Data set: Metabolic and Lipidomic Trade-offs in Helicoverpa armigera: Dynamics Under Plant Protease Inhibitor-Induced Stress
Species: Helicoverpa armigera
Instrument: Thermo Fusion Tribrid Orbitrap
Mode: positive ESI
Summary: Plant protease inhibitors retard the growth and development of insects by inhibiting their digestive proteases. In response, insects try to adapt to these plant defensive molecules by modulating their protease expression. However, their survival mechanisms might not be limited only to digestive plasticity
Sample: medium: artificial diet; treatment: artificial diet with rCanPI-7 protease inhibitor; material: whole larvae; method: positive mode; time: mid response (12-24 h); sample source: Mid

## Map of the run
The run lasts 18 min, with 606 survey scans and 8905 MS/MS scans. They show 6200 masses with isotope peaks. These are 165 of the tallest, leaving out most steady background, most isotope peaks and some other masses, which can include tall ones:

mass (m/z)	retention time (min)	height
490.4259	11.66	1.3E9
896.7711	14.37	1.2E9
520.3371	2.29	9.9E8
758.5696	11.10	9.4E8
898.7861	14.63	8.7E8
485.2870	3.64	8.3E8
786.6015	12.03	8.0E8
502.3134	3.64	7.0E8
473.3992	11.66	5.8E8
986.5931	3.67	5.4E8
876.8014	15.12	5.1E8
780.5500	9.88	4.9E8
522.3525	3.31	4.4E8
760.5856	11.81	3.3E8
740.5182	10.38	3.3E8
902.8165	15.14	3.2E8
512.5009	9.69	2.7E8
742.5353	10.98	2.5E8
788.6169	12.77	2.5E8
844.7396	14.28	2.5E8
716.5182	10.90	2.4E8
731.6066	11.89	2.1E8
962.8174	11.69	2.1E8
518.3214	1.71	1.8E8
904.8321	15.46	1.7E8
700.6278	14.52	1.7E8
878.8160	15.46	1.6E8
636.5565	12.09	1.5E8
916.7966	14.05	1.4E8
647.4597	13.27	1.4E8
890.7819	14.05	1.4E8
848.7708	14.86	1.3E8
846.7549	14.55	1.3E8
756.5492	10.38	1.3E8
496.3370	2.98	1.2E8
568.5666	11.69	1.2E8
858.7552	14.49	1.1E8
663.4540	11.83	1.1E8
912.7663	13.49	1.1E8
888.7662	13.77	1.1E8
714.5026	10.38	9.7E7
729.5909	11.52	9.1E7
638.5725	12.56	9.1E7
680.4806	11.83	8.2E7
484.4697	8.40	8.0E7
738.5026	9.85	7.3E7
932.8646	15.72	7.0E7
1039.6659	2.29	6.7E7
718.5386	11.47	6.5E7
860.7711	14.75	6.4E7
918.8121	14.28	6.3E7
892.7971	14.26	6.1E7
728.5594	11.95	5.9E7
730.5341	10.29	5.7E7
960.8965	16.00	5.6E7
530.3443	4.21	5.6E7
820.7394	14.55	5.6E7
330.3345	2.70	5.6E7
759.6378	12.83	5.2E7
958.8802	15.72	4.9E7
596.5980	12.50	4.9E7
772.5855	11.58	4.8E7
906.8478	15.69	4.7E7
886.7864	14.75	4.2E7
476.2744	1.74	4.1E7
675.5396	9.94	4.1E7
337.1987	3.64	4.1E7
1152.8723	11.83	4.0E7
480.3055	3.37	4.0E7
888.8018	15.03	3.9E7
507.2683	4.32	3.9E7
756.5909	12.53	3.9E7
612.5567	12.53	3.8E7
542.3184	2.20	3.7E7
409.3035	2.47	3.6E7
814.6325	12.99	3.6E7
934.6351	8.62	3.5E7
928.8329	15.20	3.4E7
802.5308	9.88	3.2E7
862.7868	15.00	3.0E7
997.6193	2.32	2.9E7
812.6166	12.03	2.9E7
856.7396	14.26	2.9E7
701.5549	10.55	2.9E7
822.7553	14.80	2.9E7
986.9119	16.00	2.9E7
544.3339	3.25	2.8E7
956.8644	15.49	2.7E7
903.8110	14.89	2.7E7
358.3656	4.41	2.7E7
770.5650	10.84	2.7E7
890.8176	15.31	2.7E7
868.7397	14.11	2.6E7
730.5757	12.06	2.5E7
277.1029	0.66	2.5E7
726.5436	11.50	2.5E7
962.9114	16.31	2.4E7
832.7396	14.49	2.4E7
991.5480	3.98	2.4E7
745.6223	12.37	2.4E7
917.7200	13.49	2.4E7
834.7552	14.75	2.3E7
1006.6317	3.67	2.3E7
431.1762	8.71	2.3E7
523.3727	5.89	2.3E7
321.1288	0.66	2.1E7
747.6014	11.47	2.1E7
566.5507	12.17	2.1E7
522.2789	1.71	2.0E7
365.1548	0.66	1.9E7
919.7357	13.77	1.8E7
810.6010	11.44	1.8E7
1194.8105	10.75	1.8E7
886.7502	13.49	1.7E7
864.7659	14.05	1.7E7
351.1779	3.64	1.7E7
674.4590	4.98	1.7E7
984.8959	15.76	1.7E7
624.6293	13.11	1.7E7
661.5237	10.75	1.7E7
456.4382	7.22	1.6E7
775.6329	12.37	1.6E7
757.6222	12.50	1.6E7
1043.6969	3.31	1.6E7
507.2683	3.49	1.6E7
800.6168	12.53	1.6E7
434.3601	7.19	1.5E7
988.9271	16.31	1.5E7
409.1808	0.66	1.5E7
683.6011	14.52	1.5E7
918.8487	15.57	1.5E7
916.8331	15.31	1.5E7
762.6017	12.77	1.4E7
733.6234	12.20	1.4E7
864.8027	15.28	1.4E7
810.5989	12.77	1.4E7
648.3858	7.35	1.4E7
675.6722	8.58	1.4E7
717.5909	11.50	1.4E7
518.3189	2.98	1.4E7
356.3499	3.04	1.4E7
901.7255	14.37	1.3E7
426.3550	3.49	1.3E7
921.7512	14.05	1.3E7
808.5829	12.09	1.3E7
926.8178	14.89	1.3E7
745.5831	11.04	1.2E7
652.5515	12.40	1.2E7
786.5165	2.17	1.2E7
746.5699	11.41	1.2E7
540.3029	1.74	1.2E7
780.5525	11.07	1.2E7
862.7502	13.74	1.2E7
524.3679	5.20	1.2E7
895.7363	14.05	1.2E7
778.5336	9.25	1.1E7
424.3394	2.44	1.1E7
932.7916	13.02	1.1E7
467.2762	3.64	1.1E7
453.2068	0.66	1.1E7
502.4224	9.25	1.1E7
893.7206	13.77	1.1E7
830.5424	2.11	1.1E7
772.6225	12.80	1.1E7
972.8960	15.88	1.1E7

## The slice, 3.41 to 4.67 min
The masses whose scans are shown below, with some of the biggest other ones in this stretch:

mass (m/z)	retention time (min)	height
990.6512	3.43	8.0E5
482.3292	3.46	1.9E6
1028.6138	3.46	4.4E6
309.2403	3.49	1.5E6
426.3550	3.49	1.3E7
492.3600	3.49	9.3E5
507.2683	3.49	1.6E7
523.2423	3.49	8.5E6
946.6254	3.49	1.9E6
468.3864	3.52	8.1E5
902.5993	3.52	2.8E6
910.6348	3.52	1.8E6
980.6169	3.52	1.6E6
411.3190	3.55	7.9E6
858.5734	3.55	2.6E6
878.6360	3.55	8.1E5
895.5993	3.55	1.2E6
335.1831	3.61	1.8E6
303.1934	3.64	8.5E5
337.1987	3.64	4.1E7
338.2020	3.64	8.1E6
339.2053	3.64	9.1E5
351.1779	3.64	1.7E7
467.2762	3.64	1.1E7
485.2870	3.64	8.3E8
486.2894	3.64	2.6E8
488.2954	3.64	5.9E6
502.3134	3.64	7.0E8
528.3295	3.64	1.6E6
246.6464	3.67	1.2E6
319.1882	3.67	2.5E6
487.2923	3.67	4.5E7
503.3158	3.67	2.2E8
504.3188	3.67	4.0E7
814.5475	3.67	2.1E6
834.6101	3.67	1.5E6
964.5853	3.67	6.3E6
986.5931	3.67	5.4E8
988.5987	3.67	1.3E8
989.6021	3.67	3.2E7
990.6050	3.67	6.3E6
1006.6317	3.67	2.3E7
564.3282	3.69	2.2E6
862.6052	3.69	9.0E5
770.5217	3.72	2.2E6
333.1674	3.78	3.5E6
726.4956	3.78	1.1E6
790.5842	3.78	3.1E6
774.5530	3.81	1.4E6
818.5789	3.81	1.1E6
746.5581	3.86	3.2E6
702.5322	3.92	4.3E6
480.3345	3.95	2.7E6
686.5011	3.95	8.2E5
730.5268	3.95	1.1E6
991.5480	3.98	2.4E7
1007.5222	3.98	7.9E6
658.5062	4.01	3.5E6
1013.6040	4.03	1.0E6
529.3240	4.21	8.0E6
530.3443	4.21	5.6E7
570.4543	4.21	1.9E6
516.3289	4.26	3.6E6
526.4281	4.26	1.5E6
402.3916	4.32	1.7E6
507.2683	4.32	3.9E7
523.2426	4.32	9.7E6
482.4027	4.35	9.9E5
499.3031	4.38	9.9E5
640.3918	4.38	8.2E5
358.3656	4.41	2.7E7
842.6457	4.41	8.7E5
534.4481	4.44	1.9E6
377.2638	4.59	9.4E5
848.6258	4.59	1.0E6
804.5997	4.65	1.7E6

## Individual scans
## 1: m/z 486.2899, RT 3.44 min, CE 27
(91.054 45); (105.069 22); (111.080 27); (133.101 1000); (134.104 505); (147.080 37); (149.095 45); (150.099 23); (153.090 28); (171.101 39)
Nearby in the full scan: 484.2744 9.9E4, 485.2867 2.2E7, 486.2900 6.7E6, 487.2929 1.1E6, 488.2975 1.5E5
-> Tentatively CCCc1ccc(C2OC(C(O)CO)C3OC(c4ccc(CCC)cc4)OC(CCC)C3O2)cc1 (C29H40O6, [M+H]+). The selected precursor is its M+1 isotope peak. (p = 0.61)

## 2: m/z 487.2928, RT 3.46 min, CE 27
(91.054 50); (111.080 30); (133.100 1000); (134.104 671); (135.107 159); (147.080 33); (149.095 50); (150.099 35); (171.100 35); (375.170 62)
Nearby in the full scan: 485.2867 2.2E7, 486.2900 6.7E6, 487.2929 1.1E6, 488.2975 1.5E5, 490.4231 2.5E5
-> By mass alone: 133.100 C10H13+, 91.054 C7H7+.

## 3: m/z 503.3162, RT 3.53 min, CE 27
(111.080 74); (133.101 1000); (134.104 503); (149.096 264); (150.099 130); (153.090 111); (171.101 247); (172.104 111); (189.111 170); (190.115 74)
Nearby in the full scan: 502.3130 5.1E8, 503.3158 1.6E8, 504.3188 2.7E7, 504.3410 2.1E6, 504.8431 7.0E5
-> Likely CCCc1ccc(C2OC(C(O)CO)C3OC(c4ccc(CCC)cc4)OC(CCC)C3O2)cc1 (C29H40O6, [M+NH4]+). (p = 0.75) Class: Benzene and substituted derivatives. The selected precursor is its M+1 isotope peak.

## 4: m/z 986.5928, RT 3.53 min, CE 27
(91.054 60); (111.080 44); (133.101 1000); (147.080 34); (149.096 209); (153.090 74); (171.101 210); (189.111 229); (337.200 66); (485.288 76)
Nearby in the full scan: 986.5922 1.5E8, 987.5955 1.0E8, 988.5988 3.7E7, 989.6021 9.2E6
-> Likely CCCc1ccc(C2OC(C(O)CO)C3OC(c4ccc(CCC)cc4)OC(CCC)C3O2)cc1 (C29H40O6, [2M+NH4]+). This ion alone may not settle the call. (p = 0.71).
Annotated peaks:
91.054 = C7H7+ benzyl/tropylium
111.080 = C7H11O+
133.101 = C10H13+
149.096 = C10H13O+
153.090 = C9H13O2+
171.101 = C9H15O3+
189.111 = C9H17O4+
337.200 = C19H29O5+
485.288 = C29H41O6+

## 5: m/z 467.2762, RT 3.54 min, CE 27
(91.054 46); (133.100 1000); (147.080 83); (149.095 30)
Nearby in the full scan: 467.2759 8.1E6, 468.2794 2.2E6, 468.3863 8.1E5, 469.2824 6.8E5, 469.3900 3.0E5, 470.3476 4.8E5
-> Comes out with scan 4, and the two masses fit one molecule, C29H40O6, as [2M+NH4]+ there and [M+H-H2O]+ here. The ion is then C29H39O5+.
Annotated peaks:
91.054 = C7H7+
133.100 = C10H13+
147.080 = C10H11O+
Possible structures for C29H40O6 [M+H-H2O]+ (probability):
CCCc1ccc(C2OC(C(O)CO)C3OC(c4ccc(CCC)cc4)OC(CCC)C3O2)cc1: 23%
other: 77%

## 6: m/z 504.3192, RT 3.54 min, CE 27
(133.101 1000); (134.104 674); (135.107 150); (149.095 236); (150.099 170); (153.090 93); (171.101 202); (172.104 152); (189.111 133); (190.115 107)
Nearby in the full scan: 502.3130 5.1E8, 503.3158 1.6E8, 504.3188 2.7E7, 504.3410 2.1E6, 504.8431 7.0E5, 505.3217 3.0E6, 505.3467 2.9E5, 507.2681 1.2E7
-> Tentatively CCCc1ccc(C2OC(C(O)CO)C3OC(c4ccc(CCC)cc4)OC(CCC)C3O2)cc1 (C29H40O6, [M+NH4]+). The selected precursor is its M+2 isotope peak. (p = 0.65)

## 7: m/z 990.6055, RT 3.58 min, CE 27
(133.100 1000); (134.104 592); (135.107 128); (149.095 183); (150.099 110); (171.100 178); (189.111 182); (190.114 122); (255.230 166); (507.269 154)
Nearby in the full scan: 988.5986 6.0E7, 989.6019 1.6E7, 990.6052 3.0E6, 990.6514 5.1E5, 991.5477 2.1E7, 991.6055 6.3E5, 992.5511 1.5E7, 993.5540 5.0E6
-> Ion formula probably C58H90NO8P2+. This ion alone may not settle the call. (p = 0.60).
Annotated peaks:
133.100 = C10H13+
149.095 = C10H13O+
171.100 = C9H15O3+
189.111 = C9H17O4+
255.230 = C16H31O2+

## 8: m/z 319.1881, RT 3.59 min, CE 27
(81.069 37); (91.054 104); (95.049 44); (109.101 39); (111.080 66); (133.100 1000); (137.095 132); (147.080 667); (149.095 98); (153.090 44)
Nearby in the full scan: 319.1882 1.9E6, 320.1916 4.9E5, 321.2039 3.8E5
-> Ion formula probably C19H27O4+. (p = 0.77).
Annotated peaks:
91.054 = C7H7+
95.049 = C6H7O+
111.080 = C7H11O+
133.100 = C10H13+
137.095 = C9H13O+
147.080 = C10H11O+
149.095 = C10H13O+
153.090 = C9H13O2+

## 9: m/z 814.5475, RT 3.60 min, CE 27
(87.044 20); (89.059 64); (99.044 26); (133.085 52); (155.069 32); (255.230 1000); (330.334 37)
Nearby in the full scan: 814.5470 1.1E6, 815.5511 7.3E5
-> Ion formula probably C40H80NO15+. (p = 0.65).
Annotated peaks:
89.059 = C4H9O2+
133.085 = C6H13O3+
255.230 = C16H31O2+
Possible structures for C40H76O15 [M+NH4]+ (probability):
CCCCCCCCCCCCCC(=O)OCCOCCOCCOCCOCCOCCOCCOCCOCCOCCOC(=O)CCCCC(=O)O (in silico): 16%
other: 84%

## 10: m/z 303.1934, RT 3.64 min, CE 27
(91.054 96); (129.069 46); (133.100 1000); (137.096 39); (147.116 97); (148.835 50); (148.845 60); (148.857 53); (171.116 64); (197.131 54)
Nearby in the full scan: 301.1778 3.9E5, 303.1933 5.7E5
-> Ion formula probably C19H27O3+. This spectrum alone may not be enough to confirm it. (p = 0.56).
Annotated peaks:
91.054 = C7H7+
129.069 = C10H9+
133.100 = C10H13+
147.116 = C11H15+
171.116 = C13H15+
197.131 = C15H17+
Possible structures for C19H26O3 [M+H]+ (probability):
4-Androsten-11beta-ol-3,17-dione, CC12CC(O)C3C(CCC4=CC(=O)CCC43C)C1CCC2=O: 17%
9alpha-hydroxy-androst-4-ene-3,17-dione, CC12CCC3(O)C(CCC4=CC(=O)CCC43C)C1CCC2=O: 8%
12beta-hydroxyandrost-4-ene-3,17-dione, CC12CCC(=O)C=C1CCC1C2CC(O)C2(C)C(=O)CCC12: 7%
CC12CCC3C4(C)CCC(=O)C=C4CCC3(O)C1CCC2=O: 5%
other: 63%

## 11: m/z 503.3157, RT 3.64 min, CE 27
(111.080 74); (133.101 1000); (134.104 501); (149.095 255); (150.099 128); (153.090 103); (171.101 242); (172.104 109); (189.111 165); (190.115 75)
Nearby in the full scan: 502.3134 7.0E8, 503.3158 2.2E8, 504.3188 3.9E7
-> Likely CCCc1ccc(C2OC(C(O)CO)C3OC(c4ccc(CCC)cc4)OC(CCC)C3O2)cc1 (C29H40O6, [M+NH4]+). (p = 0.75) Class: Benzene and substituted derivatives. The selected precursor is its M+1 isotope peak.

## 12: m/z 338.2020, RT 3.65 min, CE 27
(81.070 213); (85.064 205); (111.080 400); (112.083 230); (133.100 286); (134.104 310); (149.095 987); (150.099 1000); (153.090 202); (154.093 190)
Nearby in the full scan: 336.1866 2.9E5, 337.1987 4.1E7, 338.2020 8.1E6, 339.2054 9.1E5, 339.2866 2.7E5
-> C19H29O5+; most likely C19H28O5 as [M+H]+. No structure assigned. The selected precursor is its M+1 isotope peak. (p = 0.77)

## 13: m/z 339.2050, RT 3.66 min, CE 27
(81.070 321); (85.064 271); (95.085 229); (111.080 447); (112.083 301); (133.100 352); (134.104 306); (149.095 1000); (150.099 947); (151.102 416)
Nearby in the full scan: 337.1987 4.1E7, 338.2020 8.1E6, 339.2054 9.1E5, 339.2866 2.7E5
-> By mass alone: 133.100 C10H13+, 95.085 C7H11+, 81.070 C6H9+.

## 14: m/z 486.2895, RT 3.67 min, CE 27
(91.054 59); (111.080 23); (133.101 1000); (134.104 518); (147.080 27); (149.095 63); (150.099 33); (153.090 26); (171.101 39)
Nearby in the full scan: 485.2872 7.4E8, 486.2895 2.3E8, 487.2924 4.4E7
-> Tentatively CCCc1ccc(C2OC(C(O)CO)C3OC(c4ccc(CCC)cc4)OC(CCC)C3O2)cc1 (C29H40O6, [M+H]+). The selected precursor is its M+1 isotope peak. (p = 0.62)

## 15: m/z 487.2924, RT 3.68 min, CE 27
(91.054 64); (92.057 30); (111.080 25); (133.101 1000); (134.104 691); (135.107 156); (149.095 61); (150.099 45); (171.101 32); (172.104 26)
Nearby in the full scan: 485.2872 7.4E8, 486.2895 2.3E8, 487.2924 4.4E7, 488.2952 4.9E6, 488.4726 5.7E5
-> By mass alone: 133.101 C10H13+, 91.054 C7H7+.

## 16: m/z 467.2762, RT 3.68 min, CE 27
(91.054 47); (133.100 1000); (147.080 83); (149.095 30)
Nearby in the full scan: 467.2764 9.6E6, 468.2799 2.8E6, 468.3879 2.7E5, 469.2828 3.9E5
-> Comes out with scan 4, and together they fit one molecule, C29H40O6, as [2M+NH4]+ there and [M+H-H2O]+ here. The ion is then C29H39O5+.
Annotated peaks:
91.054 = C7H7+
133.100 = C10H13+
147.080 = C10H11O+
Possible structures for C29H40O6 [M+H-H2O]+ (probability):
CCCc1ccc(C2OC(C(O)CO)C3OC(c4ccc(CCC)cc4)OC(CCC)C3O2)cc1: 23%
other: 77%

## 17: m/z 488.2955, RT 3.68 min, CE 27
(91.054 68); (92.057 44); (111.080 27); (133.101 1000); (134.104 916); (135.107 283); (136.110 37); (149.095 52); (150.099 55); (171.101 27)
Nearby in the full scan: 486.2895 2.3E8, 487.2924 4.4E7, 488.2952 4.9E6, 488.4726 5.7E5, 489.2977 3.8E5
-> By mass alone: 133.101 C10H13+, 91.054 C7H7+.

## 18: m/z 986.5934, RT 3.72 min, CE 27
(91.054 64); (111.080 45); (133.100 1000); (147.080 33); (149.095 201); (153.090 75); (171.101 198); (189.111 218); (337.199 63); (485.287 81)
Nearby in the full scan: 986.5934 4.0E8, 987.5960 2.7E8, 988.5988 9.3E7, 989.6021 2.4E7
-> Likely CCCc1ccc(C2OC(C(O)CO)C3OC(c4ccc(CCC)cc4)OC(CCC)C3O2)cc1 (C29H40O6, [2M+NH4]+). This ion alone may not settle the call. (p = 0.70).
Annotated peaks:
91.054 = C7H7+ benzyl/tropylium
111.080 = C7H11O+
133.100 = C10H13+
149.095 = C10H13O+
153.090 = C9H13O2+
171.101 = C9H15O3+
189.111 = C9H17O4+
337.199 = C19H29O5+
485.287 = C29H41O6+

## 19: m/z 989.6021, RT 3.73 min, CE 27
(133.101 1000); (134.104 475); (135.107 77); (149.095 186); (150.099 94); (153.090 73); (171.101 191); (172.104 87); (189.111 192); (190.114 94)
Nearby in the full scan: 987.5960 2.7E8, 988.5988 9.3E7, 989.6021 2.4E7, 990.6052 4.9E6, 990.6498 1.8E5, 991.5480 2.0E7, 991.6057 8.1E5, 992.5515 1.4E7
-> By mass alone: 133.101 C10H13+.

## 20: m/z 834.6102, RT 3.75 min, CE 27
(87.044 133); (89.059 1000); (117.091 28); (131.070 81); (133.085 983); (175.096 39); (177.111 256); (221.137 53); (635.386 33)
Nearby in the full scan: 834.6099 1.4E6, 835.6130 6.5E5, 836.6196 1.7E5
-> Tentatively CCCCCCCCCCCCCOCCOCCOCCOCCOCCOCCOCCOCCOCCOCCOCCOCCOCCOCCO or a related isomer (C41H84O15, [M+NH4]+). (p = 0.67).
Annotated peaks:
87.044 = C4H7O2+
89.059 = C4H9O2+
131.070 = C6H11O3+
133.085 = C6H13O3+
177.111 = C8H17O4+
221.137 = C10H21O5+

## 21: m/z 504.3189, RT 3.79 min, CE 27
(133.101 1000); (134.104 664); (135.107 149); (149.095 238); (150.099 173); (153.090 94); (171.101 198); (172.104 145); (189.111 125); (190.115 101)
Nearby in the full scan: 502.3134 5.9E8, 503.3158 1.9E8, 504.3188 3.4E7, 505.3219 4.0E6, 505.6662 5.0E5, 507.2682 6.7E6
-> Tentatively CCCc1ccc(C2OC(C(O)CO)C3OC(c4ccc(CCC)cc4)OC(CCC)C3O2)cc1 (C29H40O6, [M+NH4]+). The selected precursor is its M+2 isotope peak. (p = 0.63)

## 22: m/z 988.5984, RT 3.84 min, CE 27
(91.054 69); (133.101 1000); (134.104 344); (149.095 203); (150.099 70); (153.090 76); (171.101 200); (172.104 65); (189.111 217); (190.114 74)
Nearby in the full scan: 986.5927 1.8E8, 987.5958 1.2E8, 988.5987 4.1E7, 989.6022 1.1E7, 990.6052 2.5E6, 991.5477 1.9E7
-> By mass alone: 133.101 C10H13+, 91.054 C7H7+.

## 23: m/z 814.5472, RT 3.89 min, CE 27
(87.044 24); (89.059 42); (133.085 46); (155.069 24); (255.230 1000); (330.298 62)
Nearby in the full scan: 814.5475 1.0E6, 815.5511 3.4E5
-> Ion formula probably C40H80NO15+. (p = 0.65).
Annotated peaks:
89.059 = C4H9O2+
133.085 = C6H13O3+
255.230 = C16H31O2+
330.298 = C19H40NO3+
Possible structures for C40H76O15 [M+NH4]+ (probability):
CCCCCCCCCCCCCC(=O)OCCOCCOCCOCCOCCOCCOCCOCCOCCOCCOC(=O)CCCCC(=O)O (in silico): 16%
other: 84%

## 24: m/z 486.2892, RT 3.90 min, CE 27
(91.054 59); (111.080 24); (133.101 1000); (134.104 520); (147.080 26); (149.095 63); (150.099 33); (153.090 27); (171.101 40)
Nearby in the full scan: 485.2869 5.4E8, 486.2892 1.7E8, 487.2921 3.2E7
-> Tentatively CCCc1ccc(C2OC(C(O)CO)C3OC(c4ccc(CCC)cc4)OC(CCC)C3O2)cc1 (C29H40O6, [M+H]+). The selected precursor is its M+1 isotope peak. (p = 0.59)

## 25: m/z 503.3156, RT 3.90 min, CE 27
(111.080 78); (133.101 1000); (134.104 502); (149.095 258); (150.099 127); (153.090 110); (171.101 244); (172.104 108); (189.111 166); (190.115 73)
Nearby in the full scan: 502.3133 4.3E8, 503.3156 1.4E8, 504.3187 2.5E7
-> Likely CCCc1ccc(C2OC(C(O)CO)C3OC(c4ccc(CCC)cc4)OC(CCC)C3O2)cc1 (C29H40O6, [M+NH4]+). (p = 0.75) Class: Benzene and substituted derivatives. The selected precursor is its M+1 isotope peak.

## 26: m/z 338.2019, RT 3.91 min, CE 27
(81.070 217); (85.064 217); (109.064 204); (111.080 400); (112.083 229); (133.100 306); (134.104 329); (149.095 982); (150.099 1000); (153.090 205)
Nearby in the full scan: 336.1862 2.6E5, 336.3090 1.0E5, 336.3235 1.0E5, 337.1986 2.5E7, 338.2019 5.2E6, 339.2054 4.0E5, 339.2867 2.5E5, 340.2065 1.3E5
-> Ion formula probably C19H29O5+. The selected precursor is its M+1 isotope peak. (p = 0.84)

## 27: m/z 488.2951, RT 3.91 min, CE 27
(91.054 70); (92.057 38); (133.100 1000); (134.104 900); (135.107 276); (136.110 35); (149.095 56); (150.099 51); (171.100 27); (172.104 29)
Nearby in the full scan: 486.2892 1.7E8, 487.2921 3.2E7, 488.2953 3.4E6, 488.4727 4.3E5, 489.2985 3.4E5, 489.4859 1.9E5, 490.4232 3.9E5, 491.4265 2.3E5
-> By mass alone: 133.100 C10H13+, 91.054 C7H7+.

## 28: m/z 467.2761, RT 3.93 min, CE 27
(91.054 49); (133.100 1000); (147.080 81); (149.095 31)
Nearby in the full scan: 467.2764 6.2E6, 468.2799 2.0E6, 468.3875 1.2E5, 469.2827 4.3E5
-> This mass peaks at the same time as that of scan 4, and the two masses fit one molecule, C29H40O6, as [2M+NH4]+ there and [M+H-H2O]+ here. The ion is then C29H39O5+.
Annotated peaks:
91.054 = C7H7+
133.100 = C10H13+
147.080 = C10H11O+
Possible structures for C29H40O6 [M+H-H2O]+ (probability):
CCCc1ccc(C2OC(C(O)CO)C3OC(c4ccc(CCC)cc4)OC(CCC)C3O2)cc1: 23%
other: 77%

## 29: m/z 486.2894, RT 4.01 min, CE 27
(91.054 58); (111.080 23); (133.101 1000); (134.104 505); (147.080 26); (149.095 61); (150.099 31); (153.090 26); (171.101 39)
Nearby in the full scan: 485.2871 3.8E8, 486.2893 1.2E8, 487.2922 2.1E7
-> Tentatively CCCc1ccc(C2OC(C(O)CO)C3OC(c4ccc(CCC)cc4)OC(CCC)C3O2)cc1 (C29H40O6, [M+H]+). The selected precursor is its M+1 isotope peak. (p = 0.59)

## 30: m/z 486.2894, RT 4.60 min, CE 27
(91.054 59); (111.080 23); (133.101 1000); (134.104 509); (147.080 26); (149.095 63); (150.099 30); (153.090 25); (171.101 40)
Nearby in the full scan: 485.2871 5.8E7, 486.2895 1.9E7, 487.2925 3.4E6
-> Tentatively CCCc1ccc(C2OC(C(O)CO)C3OC(c4ccc(CCC)cc4)OC(CCC)C3O2)cc1 (C29H40O6, [M+H]+). The selected precursor is its M+1 isotope peak. (p = 0.63)

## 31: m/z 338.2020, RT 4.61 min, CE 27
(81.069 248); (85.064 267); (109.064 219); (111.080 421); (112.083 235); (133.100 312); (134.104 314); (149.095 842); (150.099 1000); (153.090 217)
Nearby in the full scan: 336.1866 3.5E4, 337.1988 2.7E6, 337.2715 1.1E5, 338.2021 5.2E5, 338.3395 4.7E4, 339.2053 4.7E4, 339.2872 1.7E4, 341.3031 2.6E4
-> C19H29O5+; most likely C19H28O5 as [M+H]+. No structure assigned. The selected precursor is its M+1 isotope peak. (p = 0.70)

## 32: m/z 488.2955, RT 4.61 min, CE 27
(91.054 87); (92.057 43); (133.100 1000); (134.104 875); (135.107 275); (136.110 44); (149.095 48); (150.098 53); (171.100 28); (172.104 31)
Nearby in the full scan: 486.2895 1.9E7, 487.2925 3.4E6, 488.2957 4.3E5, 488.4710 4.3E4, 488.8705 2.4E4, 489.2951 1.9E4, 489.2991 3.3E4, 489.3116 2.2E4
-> By mass alone: 133.100 C10H13+, 91.054 C7H7+.

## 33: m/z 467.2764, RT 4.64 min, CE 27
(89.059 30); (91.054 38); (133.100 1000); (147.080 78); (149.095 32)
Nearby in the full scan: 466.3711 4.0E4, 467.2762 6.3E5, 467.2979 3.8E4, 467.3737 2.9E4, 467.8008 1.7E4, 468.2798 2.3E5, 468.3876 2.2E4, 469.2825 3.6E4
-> This mass peaks at the same time as that of scan 4, and together they fit one molecule, C29H40O6, as [2M+NH4]+ there and [M+H-H2O]+ here. That would make the ion C29H39O5+.
Annotated peaks:
133.100 = C10H13+
147.080 = C10H11O+
Possible structures for C29H40O6 [M+H-H2O]+ (probability):
CCCc1ccc(C2OC(C(O)CO)C3OC(c4ccc(CCC)cc4)OC(CCC)C3O2)cc1: 23%
other: 77%

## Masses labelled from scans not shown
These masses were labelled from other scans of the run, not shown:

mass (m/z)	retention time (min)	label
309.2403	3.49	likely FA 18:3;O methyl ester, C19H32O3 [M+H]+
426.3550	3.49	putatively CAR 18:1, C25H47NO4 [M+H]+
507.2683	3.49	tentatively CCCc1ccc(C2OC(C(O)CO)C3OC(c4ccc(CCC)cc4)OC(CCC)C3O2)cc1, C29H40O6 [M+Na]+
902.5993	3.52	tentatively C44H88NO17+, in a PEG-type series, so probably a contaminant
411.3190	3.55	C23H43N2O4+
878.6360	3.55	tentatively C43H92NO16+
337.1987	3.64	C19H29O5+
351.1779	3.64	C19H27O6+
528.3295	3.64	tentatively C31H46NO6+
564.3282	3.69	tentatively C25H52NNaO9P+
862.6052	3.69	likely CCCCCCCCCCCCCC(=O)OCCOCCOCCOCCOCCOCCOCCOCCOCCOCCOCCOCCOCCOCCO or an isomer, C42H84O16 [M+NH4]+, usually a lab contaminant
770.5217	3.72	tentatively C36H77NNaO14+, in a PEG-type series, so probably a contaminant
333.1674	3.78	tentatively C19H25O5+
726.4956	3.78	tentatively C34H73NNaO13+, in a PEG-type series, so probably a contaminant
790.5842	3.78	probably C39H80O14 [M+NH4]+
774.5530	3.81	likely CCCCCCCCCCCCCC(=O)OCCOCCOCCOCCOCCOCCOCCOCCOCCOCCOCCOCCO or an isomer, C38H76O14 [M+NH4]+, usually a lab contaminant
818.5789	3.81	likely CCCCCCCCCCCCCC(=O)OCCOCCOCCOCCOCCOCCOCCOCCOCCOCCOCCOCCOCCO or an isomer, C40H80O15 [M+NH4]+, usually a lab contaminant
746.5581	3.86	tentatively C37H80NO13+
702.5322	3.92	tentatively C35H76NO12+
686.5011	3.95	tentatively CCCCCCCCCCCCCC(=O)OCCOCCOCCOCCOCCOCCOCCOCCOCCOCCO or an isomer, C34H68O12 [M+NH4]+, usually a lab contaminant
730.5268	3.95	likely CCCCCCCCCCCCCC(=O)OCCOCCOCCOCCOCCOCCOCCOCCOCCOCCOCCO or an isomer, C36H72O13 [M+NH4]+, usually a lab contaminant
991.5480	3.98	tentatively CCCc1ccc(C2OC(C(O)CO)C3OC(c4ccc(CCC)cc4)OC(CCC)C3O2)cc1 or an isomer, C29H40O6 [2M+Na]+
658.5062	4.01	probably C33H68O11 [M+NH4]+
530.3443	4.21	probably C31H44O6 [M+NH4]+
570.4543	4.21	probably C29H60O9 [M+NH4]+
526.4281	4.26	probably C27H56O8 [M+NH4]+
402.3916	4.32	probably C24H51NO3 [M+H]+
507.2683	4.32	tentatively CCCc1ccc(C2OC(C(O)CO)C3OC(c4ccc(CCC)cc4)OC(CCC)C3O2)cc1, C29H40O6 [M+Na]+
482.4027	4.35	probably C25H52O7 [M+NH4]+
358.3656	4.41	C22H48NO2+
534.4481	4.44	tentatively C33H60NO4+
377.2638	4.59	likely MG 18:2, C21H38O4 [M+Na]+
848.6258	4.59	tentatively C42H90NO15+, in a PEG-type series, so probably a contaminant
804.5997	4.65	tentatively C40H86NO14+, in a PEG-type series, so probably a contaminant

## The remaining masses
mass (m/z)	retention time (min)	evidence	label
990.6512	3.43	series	probably a PEG-type polymer or detergent, one of a series 44.026 Da apart in neutral mass
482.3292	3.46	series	probably a PEG-type polymer or detergent, one of a series 44.026 Da apart in neutral mass
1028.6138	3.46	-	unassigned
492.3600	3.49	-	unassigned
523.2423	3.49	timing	probably [M+K]+ of the molecule that gives 507.2683 (C29H40O6)
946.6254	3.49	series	probably a PEG-type polymer or detergent, one of a series 44.026 Da apart in neutral mass
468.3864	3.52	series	probably a PEG-type polymer or detergent, one of a series 44.026 Da apart in neutral mass
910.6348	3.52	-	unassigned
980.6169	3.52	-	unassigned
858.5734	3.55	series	probably a PEG-type polymer or detergent, one of a series 44.026 Da apart in neutral mass
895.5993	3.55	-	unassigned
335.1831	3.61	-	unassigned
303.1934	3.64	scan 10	tentatively C19H27O3+
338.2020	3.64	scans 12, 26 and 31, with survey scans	probably an isotope peak of 337.1987
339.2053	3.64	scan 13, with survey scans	probably an isotope peak of 337.1987
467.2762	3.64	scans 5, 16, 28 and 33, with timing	probably [M+H-H2O]+ of the molecule that gives 986.5931 (C29H40O6)
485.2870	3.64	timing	probably [M+H]+ of the molecule that gives 986.5931 (C29H40O6)
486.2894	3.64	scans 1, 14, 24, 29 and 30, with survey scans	probably an isotope peak of 485.2870
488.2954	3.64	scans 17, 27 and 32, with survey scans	probably an isotope peak of 485.2870
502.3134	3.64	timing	probably [M+NH4]+ of the molecule that gives 986.5931 (C29H40O6)
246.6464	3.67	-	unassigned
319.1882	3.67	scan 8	tentatively C19H27O4+
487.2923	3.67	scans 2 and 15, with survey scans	probably an isotope peak of 485.2870
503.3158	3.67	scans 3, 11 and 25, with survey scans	probably an isotope peak of 502.3134
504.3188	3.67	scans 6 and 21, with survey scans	probably an isotope peak of 502.3134
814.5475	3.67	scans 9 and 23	tentatively C40H80NO15+, in a PEG-type series, so probably a contaminant
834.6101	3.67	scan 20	tentatively CCCCCCCCCCCCCOCCOCCOCCOCCOCCOCCOCCOCCOCCOCCOCCOCCOCCOCCO or an isomer, C41H84O15 [M+NH4]+, usually a lab contaminant
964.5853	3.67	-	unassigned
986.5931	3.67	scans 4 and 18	likely CCCc1ccc(C2OC(C(O)CO)C3OC(c4ccc(CCC)cc4)OC(CCC)C3O2)cc1, C29H40O6 [2M+NH4]+
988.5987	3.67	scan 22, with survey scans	probably an isotope peak of 986.5931
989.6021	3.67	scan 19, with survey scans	probably an isotope peak of 986.5931
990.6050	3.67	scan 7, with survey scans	probably an isotope peak of 986.5931, and not the ion that its scan alone suggests
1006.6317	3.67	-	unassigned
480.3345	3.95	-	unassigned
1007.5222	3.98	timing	probably [2M+K]+ of the molecule that gives 991.5480 (C29H40O6)
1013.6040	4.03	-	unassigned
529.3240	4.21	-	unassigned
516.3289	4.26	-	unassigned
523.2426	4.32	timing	probably [M+K]+ of the molecule that gives 507.2683 (C29H40O6)
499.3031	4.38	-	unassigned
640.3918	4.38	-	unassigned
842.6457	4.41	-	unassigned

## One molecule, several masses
- At 3.49 min, 2 masses probably come from one molecule, tentatively CCCc1ccc(C2OC(C(O)CO)C3OC(c4ccc(CCC)cc4)OC(CCC)C3O2)cc1 (C29H40O6): 507.2683 [M+Na]+ and 523.2423 [M+K]+.
- At 3.67 min, 4 masses probably come from one molecule, likely CCCc1ccc(C2OC(C(O)CO)C3OC(c4ccc(CCC)cc4)OC(CCC)C3O2)cc1 (C29H40O6): 986.5931 [2M+NH4]+, 485.2870 [M+H]+, 502.3134 [M+NH4]+ and 467.2762 [M+H-H2O]+.
- At 3.98 min, 2 masses probably come from one molecule, tentatively CCCc1ccc(C2OC(C(O)CO)C3OC(c4ccc(CCC)cc4)OC(CCC)C3O2)cc1 or an isomer (C29H40O6): 991.5480 [2M+Na]+ and 1007.5222 [2M+K]+.
- At 4.32 min, 2 masses probably come from one molecule, tentatively CCCc1ccc(C2OC(C(O)CO)C3OC(c4ccc(CCC)cc4)OC(CCC)C3O2)cc1 (C29H40O6): 507.2683 [M+Na]+ and 523.2426 [M+K]+.